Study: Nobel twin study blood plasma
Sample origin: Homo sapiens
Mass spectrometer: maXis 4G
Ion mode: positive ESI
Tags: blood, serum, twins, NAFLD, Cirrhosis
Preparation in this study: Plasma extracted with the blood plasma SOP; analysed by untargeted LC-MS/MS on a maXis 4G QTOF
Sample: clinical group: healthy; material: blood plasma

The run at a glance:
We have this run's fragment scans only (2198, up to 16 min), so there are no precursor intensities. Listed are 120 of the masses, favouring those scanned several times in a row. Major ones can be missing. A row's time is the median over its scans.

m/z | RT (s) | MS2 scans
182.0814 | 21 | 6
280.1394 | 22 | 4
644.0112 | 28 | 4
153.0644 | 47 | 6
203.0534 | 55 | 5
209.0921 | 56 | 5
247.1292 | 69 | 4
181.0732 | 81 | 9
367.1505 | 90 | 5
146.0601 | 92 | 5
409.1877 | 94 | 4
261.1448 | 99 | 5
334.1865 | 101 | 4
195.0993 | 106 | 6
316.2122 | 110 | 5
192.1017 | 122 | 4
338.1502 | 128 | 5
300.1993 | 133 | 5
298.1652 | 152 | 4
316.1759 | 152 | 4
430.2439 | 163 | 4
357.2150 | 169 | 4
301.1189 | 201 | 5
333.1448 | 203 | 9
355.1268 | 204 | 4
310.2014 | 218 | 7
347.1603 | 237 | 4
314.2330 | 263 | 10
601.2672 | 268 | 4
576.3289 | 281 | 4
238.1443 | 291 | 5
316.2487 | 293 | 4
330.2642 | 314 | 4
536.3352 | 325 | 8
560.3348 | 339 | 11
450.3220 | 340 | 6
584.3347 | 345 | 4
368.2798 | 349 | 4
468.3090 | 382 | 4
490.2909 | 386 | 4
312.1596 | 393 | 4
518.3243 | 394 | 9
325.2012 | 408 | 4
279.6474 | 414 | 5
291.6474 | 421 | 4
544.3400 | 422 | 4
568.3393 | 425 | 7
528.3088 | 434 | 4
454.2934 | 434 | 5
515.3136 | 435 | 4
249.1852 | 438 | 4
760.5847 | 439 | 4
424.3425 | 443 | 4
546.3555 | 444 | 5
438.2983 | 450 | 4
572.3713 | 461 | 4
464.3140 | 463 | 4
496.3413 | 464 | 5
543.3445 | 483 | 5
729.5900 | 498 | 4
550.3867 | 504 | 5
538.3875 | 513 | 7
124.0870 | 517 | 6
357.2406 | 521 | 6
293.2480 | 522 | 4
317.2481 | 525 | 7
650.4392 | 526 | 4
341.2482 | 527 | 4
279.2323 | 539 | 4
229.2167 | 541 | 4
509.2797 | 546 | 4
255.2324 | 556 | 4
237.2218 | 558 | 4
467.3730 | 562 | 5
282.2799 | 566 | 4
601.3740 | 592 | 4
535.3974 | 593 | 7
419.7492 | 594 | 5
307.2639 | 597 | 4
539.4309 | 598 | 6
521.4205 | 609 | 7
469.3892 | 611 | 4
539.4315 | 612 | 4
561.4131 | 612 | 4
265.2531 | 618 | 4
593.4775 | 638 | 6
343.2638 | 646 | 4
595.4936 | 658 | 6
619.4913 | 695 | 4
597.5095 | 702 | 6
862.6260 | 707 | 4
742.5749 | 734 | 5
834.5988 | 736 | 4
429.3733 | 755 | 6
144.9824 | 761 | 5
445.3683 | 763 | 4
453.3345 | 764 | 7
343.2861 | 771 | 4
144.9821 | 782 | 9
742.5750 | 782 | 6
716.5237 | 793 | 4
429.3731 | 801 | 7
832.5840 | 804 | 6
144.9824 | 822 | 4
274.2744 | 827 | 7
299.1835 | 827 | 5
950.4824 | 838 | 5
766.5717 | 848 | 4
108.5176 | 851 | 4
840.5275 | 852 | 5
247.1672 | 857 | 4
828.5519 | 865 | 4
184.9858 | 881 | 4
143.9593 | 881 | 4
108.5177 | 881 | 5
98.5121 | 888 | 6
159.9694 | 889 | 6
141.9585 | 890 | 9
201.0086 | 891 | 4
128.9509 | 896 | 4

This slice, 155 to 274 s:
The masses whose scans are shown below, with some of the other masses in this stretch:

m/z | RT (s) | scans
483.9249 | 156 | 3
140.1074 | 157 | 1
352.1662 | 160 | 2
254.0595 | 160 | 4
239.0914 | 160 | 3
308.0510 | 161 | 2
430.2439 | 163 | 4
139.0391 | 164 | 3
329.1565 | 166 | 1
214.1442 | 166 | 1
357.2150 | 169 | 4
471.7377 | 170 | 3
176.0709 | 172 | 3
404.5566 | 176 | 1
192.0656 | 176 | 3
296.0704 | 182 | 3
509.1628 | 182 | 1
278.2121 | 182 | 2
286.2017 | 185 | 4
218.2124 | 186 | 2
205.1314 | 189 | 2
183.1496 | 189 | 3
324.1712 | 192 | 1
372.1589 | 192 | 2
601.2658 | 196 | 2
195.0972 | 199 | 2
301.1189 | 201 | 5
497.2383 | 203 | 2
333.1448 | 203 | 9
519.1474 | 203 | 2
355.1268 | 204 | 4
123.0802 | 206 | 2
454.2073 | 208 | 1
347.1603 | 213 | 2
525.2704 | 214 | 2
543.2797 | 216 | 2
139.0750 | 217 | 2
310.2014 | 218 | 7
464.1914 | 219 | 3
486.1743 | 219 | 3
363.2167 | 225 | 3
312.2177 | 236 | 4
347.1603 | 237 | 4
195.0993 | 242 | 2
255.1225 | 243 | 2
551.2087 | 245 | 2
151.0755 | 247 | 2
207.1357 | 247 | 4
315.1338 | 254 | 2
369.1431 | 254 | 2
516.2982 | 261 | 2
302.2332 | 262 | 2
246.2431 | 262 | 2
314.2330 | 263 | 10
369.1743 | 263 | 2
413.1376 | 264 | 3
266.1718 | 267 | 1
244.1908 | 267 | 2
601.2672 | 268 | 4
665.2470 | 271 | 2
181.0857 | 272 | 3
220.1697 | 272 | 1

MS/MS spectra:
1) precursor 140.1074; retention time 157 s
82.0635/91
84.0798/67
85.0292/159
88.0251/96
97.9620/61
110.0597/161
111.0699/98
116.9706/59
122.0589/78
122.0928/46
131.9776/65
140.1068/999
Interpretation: Ion C8H14NO+, likely [M+H]+ of C8H13NO; structure open.

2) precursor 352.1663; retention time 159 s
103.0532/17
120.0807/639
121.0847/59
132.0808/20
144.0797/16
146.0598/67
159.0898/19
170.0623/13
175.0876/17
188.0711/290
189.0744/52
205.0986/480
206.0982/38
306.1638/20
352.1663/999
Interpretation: [M+H]+, C20H21N3O3, NC(Cc1ccccc1)C(=O)NC(Cc1c[nH]c2ccccc12)C(=O)O, H-phe-trp-oh [level 2]. Compound class: Organic acids and derivatives > Carboxylic acids and derivatives.
Peak formulas, by exact mass:
m/z 103.0532 C8H7+
m/z 120.0807 C8H10N+ phenylalanine immonium
m/z 146.0598 C9H8NO+
m/z 188.0711 C11H10NO2+ (piece *C(Cc1c[nH]c2ccccc12)C(=O)O)
m/z 352.1663 C20H22N3O3+ (precursor)

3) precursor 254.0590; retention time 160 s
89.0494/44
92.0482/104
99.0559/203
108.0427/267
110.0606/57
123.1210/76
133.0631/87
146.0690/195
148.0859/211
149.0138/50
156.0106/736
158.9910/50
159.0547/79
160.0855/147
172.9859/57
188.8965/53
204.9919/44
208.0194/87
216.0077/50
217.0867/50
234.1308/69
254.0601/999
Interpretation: Ion C10H12N3O3S+, likely [M+H]+ of C10H11N3O3S; structure open. Confidence 1.00. Class: Benzene and substituted derivatives.
Peak formulas, by exact mass:
m/z 99.0559 C4H7N2O+
m/z 110.0606 C6H8NO+
m/z 133.0631 C7H7N3+•
m/z 148.0859 C8H10N3+
m/z 156.0106 C6H6NO2S+
m/z 159.0547 C9H7N2O+
m/z 254.0601 C10H12N3O3S+ (precursor)

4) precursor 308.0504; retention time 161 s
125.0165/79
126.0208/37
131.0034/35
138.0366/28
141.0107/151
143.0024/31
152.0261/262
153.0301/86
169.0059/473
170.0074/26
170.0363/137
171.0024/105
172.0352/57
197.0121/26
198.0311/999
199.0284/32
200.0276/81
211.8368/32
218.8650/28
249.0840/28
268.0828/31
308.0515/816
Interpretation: Likely Clopidogrel carboxylic acid, O=C(O)C(c1ccccc1Cl)N1CCc2sccc2C1 (C15H14ClNO2S, [M+H]+). Confidence 0.80. Class: Carboxylic acids and derivatives.
Peak formulas, by exact mass:
m/z 141.0107 C7H6ClO+
m/z 152.0261 C8H7ClN+
m/z 169.0059 C8H6ClO2+ (piece *C(C(=O)O)c1ccccc1Cl)
m/z 170.0363 C8H9ClNO+
m/z 171.0024 C8H8ClS+
m/z 198.0311 C9H9ClNO2+
m/z 308.0515 C15H15ClNO2S+ (precursor)
Ranked candidates for C15H14ClNO2S [M+H]+:
Clopidogrel carboxylic acid, O=C(O)C(c1ccccc1Cl)N1CCc2sccc2C1, p=80%
something else, p=20%

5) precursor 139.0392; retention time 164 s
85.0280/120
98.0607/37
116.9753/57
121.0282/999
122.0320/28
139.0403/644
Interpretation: Ion C7H7O3+, likely [M+H]+ of C7H6O3; structure open. Confidence 0.93.
Peak formulas, by exact mass:
m/z 85.0280 C4H5O2+
m/z 121.0282 C7H5O2+
m/z 139.0403 C7H7O3+ (precursor)
Ranked candidates for C7H6O3 [M+H]+:
Salicylic acid, O=C(O)c1ccccc1O, p=34%
3-(furan-2-yl)prop-2-enoic acid, O=C(O)C=Cc1ccco1, p=4%
something else, p=62%

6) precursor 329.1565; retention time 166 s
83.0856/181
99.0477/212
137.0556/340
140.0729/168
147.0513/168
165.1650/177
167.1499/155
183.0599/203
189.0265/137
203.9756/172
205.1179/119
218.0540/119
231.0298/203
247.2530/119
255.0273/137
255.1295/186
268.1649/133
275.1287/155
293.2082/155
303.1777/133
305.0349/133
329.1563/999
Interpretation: Fragments with one fitting formula: 83.0856 C6H11+.

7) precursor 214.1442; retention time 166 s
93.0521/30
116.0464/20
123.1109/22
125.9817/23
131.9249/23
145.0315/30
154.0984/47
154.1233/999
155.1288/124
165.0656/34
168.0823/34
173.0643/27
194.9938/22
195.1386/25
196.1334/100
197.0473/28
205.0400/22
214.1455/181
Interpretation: Tentative composition C11H20NO3+. This scan alone may not settle the call. Confidence 0.73.
Peak formulas, by exact mass:
m/z 154.1233 C9H16NO+
m/z 196.1334 C11H18NO2+
m/z 214.1455 C11H20NO3+ (precursor)

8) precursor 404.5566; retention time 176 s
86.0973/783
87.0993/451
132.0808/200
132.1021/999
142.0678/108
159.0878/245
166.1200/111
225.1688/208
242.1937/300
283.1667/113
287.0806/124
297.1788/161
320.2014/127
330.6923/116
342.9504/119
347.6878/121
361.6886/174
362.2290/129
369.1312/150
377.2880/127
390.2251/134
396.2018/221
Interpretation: Fragments with one fitting formula: 132.1021 C6H14NO2+, 132.0808 C9H10N+.

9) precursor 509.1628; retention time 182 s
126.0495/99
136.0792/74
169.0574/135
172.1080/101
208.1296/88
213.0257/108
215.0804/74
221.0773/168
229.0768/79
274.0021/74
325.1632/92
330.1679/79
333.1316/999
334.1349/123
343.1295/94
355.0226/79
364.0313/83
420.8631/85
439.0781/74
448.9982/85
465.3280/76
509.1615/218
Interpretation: Ion formula C22H30NaO12+; adduct and structure open. This scan alone may not settle the call. Confidence 0.90.
Peak formulas, by exact mass:
m/z 333.1316 C16H22NaO6+
m/z 509.1615 C22H30NaO12+ (precursor)

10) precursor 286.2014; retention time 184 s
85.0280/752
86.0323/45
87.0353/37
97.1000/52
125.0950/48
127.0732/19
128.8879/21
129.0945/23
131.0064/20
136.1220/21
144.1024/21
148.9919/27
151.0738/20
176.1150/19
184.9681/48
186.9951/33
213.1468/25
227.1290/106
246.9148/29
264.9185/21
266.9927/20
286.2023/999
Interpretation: [M+H]+ of CAR 8:1, C15H27NO4 (rule-based lipid annotation).
Peak formulas, by exact mass:
m/z 85.0280 C4H5O2+
m/z 286.2023 C15H28NO4+ (precursor)

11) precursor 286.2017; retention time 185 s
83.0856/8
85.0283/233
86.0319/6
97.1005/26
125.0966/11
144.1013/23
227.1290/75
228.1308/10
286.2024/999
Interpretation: Ion formula C15H28NO4+; adduct and structure open. Confidence 1.00. Class: Fatty Acyls.
Peak formulas, by exact mass:
m/z 85.0283 C4H5O2+
m/z 97.1005 C7H13+
m/z 125.0966 C8H13O+
m/z 144.1013 C7H14NO2+
m/z 286.2024 C15H28NO4+ (precursor)

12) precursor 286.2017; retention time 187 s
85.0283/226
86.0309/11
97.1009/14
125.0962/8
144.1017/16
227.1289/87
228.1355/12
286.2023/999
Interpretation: Ion formula C15H28NO4+; adduct and structure open. Confidence 1.00. Class: Fatty Acyls.
Peak formulas, by exact mass:
m/z 85.0283 C4H5O2+
m/z 97.1009 C7H13+
m/z 144.1017 C7H14NO2+
m/z 286.2023 C15H28NO4+ (precursor)

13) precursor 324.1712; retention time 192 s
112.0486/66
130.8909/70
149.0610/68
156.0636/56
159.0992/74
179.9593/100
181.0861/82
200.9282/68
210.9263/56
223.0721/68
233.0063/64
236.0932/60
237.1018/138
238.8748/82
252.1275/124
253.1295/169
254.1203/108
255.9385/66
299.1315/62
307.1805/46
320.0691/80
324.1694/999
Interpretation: Ion formula C19H22N3O2+; adduct and structure open. This scan alone may not settle the call.

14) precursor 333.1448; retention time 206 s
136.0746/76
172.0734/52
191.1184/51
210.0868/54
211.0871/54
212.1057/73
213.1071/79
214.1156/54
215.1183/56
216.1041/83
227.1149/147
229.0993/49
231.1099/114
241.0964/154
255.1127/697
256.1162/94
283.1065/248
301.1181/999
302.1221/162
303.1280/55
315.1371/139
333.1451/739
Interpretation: Ion C17H21N2O5+, likely [M+H]+ of C17H20N2O5; structure open. Confidence 0.93.
Peak formulas, by exact mass:
m/z 191.1184 C11H15N2O+
m/z 211.0871 C13H11N2O+
m/z 215.1183 C13H15N2O+
m/z 227.1149 C11H17NO4+•
m/z 241.0964 C14H13N2O2+
m/z 255.1127 C15H15N2O2+
m/z 283.1065 C16H15N2O3+
m/z 301.1181 C16H17N2O4+
m/z 333.1451 C17H21N2O5+ (precursor)

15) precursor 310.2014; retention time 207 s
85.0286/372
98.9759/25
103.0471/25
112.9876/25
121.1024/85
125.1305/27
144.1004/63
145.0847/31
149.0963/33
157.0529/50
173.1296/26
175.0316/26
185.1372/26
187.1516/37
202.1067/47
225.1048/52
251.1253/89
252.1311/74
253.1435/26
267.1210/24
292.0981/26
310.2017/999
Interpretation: Ion formula C17H28NO4+; adduct and structure open. Confidence 0.99. Class: Fatty Acyls.
Peak formulas, by exact mass:
m/z 85.0286 C4H5O2+
m/z 112.9876 C4HO4+
m/z 149.0963 C10H13O+
m/z 157.0529 C10H7NO+•
m/z 202.1067 C9H16NO4+
m/z 253.1435 C14H21O4+
m/z 310.2017 C17H28NO4+ (precursor)

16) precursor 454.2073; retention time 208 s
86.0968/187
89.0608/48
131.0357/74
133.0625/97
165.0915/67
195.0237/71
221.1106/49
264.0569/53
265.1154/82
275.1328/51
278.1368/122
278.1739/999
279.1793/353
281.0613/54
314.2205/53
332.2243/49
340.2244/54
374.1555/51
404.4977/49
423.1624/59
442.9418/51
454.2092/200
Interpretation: Tentative composition C22H32NO9+. Confidence 0.53.
Peak formulas, by exact mass:
m/z 86.0968 C5H12N+
m/z 165.0915 C10H13O2+
m/z 278.1739 C16H24NO3+
m/z 454.2092 C22H32NO9+ (precursor)

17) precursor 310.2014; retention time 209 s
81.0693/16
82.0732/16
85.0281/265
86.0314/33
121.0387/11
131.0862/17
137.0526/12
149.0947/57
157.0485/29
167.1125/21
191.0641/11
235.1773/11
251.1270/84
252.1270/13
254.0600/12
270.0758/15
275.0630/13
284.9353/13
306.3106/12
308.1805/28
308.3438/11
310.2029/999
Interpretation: Ion formula C17H28NO4+; adduct and structure open. Confidence 0.96. Class: Fatty Acyls.
Peak formulas, by exact mass:
m/z 81.0693 C6H9+
m/z 85.0281 C4H5O2+
m/z 131.0862 C10H11+
m/z 157.0485 C7H9O4+
m/z 251.1270 C14H19O4+
m/z 310.2029 C17H28NO4+ (precursor)

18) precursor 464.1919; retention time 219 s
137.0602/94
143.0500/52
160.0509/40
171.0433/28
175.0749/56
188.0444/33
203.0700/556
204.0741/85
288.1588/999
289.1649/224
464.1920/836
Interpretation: Ion C23H30NO9+, likely [M+H]+ of C23H29NO9; structure open. Confidence 0.96.
Peak formulas, by exact mass:
m/z 137.0602 C8H9O2+
m/z 143.0500 C10H7O+
m/z 175.0749 C11H11O2+
m/z 203.0700 C12H11O3+
m/z 288.1588 C17H22NO3+
m/z 464.1920 C23H30NO9+ (precursor)
Ranked candidates for C23H29NO9 [M+H]+:
COc1cc(C=CC=CC(=O)N2CCCCC2)ccc1OC1OC(C(=O)O)C(O)C(O)C1O (in silico), p=21%
COc1ccc(C=CC=CC(=O)N2CCCCC2)cc1OC1OC(C(=O)O)C(O)C(O)C1O (in silico), p=3%
something else, p=76%

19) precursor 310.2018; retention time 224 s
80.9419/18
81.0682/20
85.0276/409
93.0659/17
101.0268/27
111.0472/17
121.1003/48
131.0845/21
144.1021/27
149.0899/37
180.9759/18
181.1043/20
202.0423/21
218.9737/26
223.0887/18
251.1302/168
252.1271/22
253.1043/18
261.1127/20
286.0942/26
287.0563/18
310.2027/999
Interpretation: Ion formula C17H28NO4+; adduct and structure open. Confidence 0.99. Class: Fatty Acyls.
Peak formulas, by exact mass:
m/z 85.0276 C4H5O2+
m/z 121.1003 C9H13+
m/z 144.1021 C7H14NO2+
m/z 310.2027 C17H28NO4+ (precursor)

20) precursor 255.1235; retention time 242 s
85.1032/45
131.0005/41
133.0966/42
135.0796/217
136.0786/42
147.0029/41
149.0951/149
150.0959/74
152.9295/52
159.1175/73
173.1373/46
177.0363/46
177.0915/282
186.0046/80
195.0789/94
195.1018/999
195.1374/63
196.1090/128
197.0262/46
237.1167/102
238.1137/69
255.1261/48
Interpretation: Tentative composition C13H19O5+. This scan alone may not settle the call. Confidence 0.72.
Peak formulas, by exact mass:
m/z 135.0796 C9H11O+
m/z 149.0951 C10H13O+
m/z 159.1175 C12H15+
m/z 177.0915 C11H13O2+
m/z 195.1018 C11H15O3+
m/z 196.1090 C11H16O3+•

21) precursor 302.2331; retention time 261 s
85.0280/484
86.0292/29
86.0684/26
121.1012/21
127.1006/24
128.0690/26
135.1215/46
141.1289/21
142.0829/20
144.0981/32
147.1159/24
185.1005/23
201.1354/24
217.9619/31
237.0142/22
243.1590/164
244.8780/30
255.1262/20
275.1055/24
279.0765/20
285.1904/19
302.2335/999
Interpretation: Ion formula C16H32NO4+; adduct and structure open. Confidence 0.98. Class: Fatty Acyls.
Peak formulas, by exact mass:
m/z 85.0280 C4H5O2+
m/z 121.1012 C9H13+
m/z 147.1159 C11H15+
m/z 243.1590 C13H23O4+
m/z 302.2335 C16H32NO4+ (precursor)

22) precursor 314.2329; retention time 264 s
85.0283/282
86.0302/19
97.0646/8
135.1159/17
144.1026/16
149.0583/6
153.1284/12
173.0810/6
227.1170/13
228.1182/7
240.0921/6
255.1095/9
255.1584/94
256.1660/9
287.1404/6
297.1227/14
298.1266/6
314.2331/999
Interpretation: Fragments are those of a acylcarnitine. Mass fits CAR 10:1, C17H31NO4, as [M+H]+.
Peak formulas, by exact mass:
m/z 85.0283 C4H5O2+
m/z 135.1159 C10H15+
m/z 144.1026 C7H14NO2+
m/z 255.1584 C14H23O4+
m/z 314.2331 C17H32NO4+ (precursor)

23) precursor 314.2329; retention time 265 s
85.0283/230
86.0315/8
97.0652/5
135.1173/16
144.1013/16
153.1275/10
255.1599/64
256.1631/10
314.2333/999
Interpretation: CAR 10:1, C17H31NO4, [M+H]+; acylcarnitine by its class-specific fragments. Double-bond position and branching are not determined.
Peak formulas, by exact mass:
m/z 85.0283 C4H5O2+
m/z 135.1173 C10H15+
m/z 144.1013 C7H14NO2+
m/z 153.1275 C10H17O+
m/z 255.1599 C14H23O4+
m/z 314.2333 C17H32NO4+ (precursor)

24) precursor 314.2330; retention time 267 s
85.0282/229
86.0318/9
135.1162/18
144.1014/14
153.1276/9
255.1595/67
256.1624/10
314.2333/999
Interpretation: Lipid: CAR 10:1 (C17H31NO4, [M+H]+).
Peak formulas, by exact mass:
m/z 85.0282 C4H5O2+
m/z 135.1162 C10H15+
m/z 144.1014 C7H14NO2+
m/z 153.1276 C10H17O+
m/z 255.1595 C14H23O4+
m/z 314.2333 C17H32NO4+ (precursor)

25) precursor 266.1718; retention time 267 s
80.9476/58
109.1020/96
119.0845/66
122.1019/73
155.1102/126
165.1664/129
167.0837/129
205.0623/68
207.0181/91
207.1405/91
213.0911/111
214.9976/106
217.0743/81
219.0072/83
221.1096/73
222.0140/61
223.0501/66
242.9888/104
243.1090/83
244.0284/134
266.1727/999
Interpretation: Tentative composition C13H25NNaO3+. Another ion of the same compound would help confirm this.

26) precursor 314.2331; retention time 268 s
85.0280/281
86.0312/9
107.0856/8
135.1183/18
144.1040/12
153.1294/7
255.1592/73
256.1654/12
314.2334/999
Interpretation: Ion formula C17H32NO4+; adduct and structure open. Confidence 1.00. Class: Fatty Acyls.
Peak formulas, by exact mass:
m/z 85.0280 C4H5O2+
m/z 255.1592 C14H23O4+
m/z 314.2334 C17H32NO4+ (precursor)

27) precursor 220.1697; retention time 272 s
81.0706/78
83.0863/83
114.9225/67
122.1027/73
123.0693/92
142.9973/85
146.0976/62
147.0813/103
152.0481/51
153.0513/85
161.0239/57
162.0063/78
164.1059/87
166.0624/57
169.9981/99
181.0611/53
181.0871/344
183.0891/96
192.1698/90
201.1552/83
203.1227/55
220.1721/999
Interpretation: Mass differences fit C4H8 to 164.1059.

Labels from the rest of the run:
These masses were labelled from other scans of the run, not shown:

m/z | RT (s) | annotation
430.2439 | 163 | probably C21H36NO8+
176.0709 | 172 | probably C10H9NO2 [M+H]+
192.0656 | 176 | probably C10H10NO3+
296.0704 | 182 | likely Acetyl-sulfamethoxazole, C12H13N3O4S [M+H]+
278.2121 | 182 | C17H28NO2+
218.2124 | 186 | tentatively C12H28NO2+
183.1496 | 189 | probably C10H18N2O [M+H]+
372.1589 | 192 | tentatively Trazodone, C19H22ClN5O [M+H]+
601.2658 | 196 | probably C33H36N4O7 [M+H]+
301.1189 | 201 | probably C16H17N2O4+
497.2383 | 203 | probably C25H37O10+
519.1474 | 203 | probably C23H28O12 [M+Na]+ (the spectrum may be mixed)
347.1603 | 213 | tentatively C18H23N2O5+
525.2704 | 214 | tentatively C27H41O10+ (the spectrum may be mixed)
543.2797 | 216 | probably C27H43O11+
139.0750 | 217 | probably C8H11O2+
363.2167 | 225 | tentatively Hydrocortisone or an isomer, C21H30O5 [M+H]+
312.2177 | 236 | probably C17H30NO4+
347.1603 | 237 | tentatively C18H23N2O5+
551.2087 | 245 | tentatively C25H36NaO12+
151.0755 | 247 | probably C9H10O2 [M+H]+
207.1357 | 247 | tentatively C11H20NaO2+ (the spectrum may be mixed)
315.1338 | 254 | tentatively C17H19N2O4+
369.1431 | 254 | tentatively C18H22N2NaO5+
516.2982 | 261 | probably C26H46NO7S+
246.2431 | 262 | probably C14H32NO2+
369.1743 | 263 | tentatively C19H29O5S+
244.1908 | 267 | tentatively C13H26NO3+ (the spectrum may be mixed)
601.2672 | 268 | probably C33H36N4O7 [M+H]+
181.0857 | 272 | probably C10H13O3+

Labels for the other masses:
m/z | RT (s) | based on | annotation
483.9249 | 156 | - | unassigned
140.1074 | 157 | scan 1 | probably C8H13NO [M+H]+
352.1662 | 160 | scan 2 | putatively H-phe-trp-oh, C20H21N3O3 [M+H]+
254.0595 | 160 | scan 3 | probably C10H11N3O3S [M+H]+
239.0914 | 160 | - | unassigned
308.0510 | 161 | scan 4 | likely Clopidogrel carboxylic acid, C15H14ClNO2S [M+H]+
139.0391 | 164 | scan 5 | probably C7H6O3 [M+H]+
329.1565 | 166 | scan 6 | unassigned
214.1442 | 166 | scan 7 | tentatively C11H20NO3+
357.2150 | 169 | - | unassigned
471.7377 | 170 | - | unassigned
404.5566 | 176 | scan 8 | unassigned
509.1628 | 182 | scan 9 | probably C22H30NaO12+
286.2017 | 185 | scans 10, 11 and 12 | CAR 8:1, C15H27NO4 [M+H]+
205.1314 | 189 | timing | probably [M+Na]+ of the molecule that gives 183.1496 (C10H18N2O)
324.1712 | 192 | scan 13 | probably C19H22N3O2+
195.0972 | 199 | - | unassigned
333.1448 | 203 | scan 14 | probably C17H20N2O5 [M+H]+
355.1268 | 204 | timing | probably [M+Na]+ of the molecule that gives 333.1448 (C17H20N2O5)
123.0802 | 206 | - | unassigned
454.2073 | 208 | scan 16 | tentatively C22H32NO9+
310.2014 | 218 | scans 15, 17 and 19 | C17H28NO4+
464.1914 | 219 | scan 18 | probably C23H29NO9 [M+H]+
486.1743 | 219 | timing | probably [M+Na]+ of the molecule that gives 464.1914 (C23H29NO9)
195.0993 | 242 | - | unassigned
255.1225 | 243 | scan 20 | tentatively C13H19O5+
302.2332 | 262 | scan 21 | C16H32NO4+
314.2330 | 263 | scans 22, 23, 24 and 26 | CAR 10:1, C17H31NO4 [M+H]+
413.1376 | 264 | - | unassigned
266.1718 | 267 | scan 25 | tentatively C13H25NNaO3+
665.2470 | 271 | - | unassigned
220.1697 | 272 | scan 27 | unassigned

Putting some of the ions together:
- At 189 s, 2 masses probably come from one molecule, C10H18N2O: 183.1496 [M+H]+ and 205.1314 [M+Na]+.
- At 203 s, 2 masses probably come from one molecule, C17H20N2O5: 333.1448 [M+H]+ and 355.1268 [M+Na]+.
- At 219 s, 2 masses probably come from one molecule, C23H29NO9: 464.1914 [M+H]+ and 486.1743 [M+Na]+.